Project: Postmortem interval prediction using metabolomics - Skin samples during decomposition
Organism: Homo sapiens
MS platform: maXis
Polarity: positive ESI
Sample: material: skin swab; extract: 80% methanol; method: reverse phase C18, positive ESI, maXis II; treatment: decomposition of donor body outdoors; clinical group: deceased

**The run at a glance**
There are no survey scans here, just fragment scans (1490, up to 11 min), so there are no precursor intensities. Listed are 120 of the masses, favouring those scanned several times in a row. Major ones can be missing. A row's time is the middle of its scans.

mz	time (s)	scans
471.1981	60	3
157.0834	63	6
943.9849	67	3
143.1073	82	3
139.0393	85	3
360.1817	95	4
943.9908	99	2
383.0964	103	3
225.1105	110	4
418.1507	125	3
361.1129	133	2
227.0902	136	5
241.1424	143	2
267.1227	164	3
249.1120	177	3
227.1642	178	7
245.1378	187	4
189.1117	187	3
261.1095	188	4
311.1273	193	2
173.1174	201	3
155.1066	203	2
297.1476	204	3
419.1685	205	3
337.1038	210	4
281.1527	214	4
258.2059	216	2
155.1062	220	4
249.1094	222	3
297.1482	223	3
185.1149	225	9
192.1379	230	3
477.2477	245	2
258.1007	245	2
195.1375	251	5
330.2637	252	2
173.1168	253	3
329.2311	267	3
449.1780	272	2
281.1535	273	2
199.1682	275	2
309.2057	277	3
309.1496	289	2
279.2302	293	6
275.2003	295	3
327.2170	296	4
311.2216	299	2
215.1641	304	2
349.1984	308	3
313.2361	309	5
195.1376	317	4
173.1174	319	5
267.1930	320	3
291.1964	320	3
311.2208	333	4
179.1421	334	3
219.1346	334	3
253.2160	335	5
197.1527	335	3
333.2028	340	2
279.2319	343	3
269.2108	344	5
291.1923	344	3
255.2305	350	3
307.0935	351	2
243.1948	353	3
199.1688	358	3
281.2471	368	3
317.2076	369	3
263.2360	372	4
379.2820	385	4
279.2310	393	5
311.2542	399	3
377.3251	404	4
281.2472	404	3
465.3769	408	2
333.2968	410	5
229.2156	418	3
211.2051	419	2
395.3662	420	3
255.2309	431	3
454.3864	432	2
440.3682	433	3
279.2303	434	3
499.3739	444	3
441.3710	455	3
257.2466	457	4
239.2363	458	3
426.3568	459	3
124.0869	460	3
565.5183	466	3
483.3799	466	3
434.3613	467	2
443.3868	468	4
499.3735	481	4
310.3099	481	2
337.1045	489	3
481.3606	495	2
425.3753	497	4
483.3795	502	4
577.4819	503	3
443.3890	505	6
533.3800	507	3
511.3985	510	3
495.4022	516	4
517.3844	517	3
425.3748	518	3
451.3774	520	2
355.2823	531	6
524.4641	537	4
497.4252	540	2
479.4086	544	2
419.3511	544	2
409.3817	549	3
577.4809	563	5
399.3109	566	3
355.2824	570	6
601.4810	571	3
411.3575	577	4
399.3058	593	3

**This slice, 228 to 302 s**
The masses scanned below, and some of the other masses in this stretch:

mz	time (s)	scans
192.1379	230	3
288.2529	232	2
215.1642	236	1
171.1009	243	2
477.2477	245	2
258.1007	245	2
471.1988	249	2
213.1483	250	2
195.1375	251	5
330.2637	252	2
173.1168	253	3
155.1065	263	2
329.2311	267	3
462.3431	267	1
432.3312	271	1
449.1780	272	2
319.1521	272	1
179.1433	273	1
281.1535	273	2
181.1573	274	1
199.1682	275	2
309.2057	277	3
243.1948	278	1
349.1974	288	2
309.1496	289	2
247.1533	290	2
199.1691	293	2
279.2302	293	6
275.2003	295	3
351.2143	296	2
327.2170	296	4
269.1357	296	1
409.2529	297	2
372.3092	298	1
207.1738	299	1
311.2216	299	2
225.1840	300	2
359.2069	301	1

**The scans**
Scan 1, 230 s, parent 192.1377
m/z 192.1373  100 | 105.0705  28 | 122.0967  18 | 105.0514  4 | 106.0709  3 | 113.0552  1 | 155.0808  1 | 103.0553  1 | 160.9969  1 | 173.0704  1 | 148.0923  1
Likely formula C12H17NO ([M+H]+, ion C12H18NO+). (p = 0.98).
Peak formulas, by exact mass:
- 192.1373 precursor
- 122.0967 C8H12N+
- 105.0705 C8H9+
Structure candidates for C12H17NO [M+H]+, most likely first:
- N-Phenethylisobutyramide, CC(C)C(=O)NCCc1ccccc1 (0.24)
- C4 0 N-Acyl 2-phenylethylamine, CCCC(=O)NCCc1ccccc1 (0.13)
- none of these (0.63)

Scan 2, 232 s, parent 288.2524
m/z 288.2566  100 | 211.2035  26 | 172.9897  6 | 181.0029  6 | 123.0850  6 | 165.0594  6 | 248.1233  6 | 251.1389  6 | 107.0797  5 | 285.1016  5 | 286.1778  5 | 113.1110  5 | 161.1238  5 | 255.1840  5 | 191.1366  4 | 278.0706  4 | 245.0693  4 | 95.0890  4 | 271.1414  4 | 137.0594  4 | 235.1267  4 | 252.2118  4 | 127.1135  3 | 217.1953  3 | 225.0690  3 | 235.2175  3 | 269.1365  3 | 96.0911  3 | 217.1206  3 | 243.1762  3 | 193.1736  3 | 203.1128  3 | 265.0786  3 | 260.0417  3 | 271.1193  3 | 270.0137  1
Tentative composition C16H34NO3+.

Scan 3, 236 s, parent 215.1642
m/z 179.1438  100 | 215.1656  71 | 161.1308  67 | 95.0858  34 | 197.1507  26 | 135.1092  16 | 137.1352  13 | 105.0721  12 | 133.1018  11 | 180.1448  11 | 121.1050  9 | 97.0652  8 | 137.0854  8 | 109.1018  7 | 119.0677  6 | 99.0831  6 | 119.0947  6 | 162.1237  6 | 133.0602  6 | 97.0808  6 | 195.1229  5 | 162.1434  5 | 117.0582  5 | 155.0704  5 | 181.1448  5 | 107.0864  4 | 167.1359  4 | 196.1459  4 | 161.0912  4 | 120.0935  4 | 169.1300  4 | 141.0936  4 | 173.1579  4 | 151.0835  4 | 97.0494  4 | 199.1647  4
Likely formula C12H22O3 ([M+H]+, ion C12H23O3+). (p = 0.79).
Peak formulas, by exact mass:
- 215.1656 precursor
- 179.1438 C12H19O+
- 161.1308 C12H17+
- 133.1018 C10H13+
- 109.1018 C8H13+
- 107.0864 C8H11+
- 97.0652 C6H9O+
- 95.0858 C7H11+

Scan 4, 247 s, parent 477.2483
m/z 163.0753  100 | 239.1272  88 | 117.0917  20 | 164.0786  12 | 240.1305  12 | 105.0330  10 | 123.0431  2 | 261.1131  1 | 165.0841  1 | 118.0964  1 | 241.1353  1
The ion is C26H37O8+. (p = 0.99). Class: Benzene and substituted derivatives.
Peak formulas, by exact mass:
- 239.1272 C13H19O4+
- 163.0753 C10H11O2+
- 117.0917 C6H13O2+
- 105.0330 C7H5O+

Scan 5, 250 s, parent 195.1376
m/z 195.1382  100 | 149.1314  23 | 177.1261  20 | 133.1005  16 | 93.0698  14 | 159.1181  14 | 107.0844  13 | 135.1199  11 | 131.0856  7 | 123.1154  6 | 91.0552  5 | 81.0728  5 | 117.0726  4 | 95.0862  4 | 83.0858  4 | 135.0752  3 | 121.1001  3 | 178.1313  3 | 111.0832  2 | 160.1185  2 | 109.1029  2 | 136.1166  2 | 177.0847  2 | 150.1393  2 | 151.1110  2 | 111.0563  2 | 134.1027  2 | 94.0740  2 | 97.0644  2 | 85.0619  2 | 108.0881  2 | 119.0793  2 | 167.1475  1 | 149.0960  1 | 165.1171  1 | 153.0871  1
The ion is C12H19O2+. (p = 1.00).
Peak formulas, by exact mass:
- 195.1382 precursor
- 177.1261 C12H17O+
- 159.1181 C12H15+
- 151.1110 C10H15O+
- 149.1314 C11H17+
- 149.0960 C10H13O+
- 133.1005 C10H13+
- 131.0856 C10H11+
- 123.1154 C9H15+
- 121.1001 C9H13+
- 109.1029 C8H13+
- 107.0844 C8H11+
- 97.0644 C6H9O+
- 95.0862 C7H11+
- 93.0698 C7H9+
- 91.0552 C7H7+
- 83.0858 C6H11+

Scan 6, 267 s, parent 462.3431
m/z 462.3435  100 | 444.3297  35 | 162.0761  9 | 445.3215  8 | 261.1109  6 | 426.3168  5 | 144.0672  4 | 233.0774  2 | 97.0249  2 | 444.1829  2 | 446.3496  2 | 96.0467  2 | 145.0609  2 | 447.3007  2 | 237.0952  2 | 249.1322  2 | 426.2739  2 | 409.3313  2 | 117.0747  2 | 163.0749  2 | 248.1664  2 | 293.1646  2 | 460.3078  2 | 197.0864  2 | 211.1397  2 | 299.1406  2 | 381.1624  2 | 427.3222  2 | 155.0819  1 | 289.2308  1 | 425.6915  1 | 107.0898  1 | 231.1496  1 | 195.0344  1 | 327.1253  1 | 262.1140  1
Tentative composition C24H48NO7+. (p = 0.57).
Peak formulas, by exact mass:
- 462.3435 precursor
- 444.3297 C24H46NO6+
- 249.1322 C11H21O6+
- 248.1664 C15H22NO2+
- 237.0952 C9H17O7+
- 163.0749 C10H11O2+
- 162.0761 C6H12NO4+
- 144.0672 C6H10NO3+

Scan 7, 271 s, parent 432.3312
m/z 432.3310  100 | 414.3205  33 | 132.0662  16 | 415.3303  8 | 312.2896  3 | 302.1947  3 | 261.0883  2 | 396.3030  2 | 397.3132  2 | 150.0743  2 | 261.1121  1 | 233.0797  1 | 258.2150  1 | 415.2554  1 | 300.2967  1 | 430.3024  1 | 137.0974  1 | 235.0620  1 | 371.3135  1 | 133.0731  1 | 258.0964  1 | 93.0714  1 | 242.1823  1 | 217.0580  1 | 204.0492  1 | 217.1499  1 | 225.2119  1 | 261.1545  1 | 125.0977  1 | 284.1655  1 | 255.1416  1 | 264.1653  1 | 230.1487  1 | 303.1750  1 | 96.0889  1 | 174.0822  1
Formula only (level 4): C23H45NO6, [M+H]+.
Peak formulas, by exact mass:
- 432.3310 precursor
- 414.3205 C23H44NO5+
- 312.2896 C19H38NO2+
- 302.1947 C15H28NO5+
- 132.0662 C5H10NO3+

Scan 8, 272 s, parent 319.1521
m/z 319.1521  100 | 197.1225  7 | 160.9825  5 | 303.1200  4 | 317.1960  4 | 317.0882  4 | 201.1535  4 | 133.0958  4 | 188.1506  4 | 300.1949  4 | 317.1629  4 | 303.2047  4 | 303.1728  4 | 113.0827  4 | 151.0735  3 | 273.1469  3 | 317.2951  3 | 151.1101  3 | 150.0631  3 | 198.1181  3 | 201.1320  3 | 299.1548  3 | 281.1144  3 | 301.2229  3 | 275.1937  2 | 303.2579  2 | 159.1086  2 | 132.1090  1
Neutral losses: CH2O2 to 273.1469. Fragments with one fitting formula: 133.0958 C5H13N2O2+. Formula: undetermined. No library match.

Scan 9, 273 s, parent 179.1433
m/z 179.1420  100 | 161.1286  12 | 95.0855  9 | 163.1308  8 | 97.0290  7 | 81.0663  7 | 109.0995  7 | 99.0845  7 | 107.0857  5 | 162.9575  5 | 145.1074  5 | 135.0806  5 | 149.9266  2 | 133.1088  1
Tentative composition C12H19O+.

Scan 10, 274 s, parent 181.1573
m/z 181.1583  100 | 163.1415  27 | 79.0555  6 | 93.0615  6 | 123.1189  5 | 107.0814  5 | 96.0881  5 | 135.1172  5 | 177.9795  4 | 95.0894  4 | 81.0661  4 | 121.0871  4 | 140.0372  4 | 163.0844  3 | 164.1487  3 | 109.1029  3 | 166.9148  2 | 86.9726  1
Tentative composition C12H21O+. A better scan would help confirm this.

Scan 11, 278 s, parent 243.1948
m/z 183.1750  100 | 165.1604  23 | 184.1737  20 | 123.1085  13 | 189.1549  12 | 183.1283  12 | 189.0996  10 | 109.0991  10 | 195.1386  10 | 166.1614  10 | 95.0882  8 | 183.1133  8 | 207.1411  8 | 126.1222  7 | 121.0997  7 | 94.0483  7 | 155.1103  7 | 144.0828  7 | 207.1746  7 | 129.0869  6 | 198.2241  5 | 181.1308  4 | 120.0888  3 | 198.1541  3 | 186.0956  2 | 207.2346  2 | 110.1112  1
Tentative composition C14H27O3+. (p = 0.59).
Peak formulas, by exact mass:
- 207.1746 C14H23O+
- 195.1386 C12H19O2+
- 183.1750 C12H23O+
- 121.0997 C9H13+

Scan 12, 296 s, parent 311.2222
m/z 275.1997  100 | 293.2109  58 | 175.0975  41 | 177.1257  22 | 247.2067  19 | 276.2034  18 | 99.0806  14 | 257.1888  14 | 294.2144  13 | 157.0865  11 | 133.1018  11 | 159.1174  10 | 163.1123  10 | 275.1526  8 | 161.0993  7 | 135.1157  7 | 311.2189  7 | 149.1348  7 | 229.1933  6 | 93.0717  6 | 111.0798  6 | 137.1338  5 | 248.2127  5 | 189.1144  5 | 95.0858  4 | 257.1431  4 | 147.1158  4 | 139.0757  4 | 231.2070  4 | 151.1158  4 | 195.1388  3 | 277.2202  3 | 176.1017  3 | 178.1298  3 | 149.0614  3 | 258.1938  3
The ion is C18H31O4+. (p = 1.00).
Peak formulas, by exact mass:
- 311.2189 precursor
- 293.2109 C18H29O3+
- 275.1997 C18H27O2+
- 257.1888 C18H25O+
- 247.2067 C17H27O+
- 229.1933 C17H25+
- 177.1257 C12H17O+
- 175.0975 C8H15O4+
- 163.1123 C11H15O+
- 159.1174 C12H15+
- 157.0865 C8H13O3+
- 137.1338 C10H17+
- 135.1157 C10H15+
- 133.1018 C10H13+
- 111.0798 C7H11O+
- 99.0806 C6H11O+
- 93.0717 C7H9+

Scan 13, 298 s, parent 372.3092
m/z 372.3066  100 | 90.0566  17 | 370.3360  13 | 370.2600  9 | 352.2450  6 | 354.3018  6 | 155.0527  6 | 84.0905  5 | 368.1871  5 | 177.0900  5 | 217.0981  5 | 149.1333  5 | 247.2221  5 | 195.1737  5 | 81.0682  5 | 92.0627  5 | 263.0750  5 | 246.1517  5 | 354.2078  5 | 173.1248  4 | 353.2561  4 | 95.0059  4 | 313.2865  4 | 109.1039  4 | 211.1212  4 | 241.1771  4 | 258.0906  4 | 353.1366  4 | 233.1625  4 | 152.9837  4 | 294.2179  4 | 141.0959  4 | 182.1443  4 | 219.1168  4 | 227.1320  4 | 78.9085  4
Tentative composition C21H42NO4+.

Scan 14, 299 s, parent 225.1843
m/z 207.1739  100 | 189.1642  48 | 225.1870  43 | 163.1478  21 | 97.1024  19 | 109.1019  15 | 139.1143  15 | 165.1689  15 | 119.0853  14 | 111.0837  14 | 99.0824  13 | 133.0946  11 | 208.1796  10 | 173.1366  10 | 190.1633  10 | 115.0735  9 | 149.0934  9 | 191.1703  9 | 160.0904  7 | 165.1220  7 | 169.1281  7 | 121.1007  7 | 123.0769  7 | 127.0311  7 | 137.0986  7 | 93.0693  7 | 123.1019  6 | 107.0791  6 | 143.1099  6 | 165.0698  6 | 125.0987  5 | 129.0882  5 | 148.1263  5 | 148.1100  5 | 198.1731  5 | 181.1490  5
The ion is C14H25O2+. (p = 0.96).
Peak formulas, by exact mass:
- 225.1870 precursor
- 207.1739 C14H23O+
- 189.1642 C14H21+
- 163.1478 C12H19+
- 121.1007 C9H13+
- 119.0853 C9H11+
- 109.1019 C8H13+
- 97.1024 C7H13+
- 93.0693 C7H9+

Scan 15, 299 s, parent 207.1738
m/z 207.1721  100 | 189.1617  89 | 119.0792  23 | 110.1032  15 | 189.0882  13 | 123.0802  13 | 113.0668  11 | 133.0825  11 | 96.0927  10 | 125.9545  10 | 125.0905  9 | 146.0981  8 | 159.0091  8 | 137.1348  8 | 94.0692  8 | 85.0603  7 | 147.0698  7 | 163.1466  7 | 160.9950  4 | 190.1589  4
Tentative composition C14H23O+. A better scan would help confirm this.

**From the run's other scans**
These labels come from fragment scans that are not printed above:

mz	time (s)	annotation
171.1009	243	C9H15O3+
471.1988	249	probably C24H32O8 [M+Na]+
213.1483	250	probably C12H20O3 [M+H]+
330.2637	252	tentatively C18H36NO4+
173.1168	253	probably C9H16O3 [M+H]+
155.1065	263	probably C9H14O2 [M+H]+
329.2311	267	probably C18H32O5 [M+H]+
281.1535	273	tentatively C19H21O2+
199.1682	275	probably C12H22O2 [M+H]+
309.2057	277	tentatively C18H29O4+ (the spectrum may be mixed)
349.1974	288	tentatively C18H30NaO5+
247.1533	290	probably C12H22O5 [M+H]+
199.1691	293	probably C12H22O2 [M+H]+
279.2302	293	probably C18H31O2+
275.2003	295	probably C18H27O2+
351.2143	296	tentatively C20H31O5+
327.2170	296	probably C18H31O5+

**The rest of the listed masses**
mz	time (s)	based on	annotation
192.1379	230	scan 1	probably C12H17NO [M+H]+
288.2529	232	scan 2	tentatively C16H34NO3+
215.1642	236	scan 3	probably C12H22O3 [M+H]+
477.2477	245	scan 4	C26H37O8+
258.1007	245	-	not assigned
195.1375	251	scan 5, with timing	probably [M+H-H2O]+ of the molecule that gives 213.1483 (C12H20O3)
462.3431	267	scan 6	tentatively C24H48NO7+
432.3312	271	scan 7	probably C23H45NO6 [M+H]+
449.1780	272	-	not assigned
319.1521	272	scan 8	not assigned
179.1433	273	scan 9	tentatively C12H19O+
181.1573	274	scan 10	tentatively C12H21O+
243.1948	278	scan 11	tentatively C14H27O3+
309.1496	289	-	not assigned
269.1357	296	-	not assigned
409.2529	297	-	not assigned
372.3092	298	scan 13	tentatively C21H42NO4+
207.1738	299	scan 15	tentatively C14H23O+
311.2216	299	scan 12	C18H31O4+
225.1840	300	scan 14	C14H25O2+
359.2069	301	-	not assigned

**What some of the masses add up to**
- At 250 s, 2 masses probably come from one molecule, C12H20O3: 213.1483 [M+H]+ and 195.1375 [M+H-H2O]+.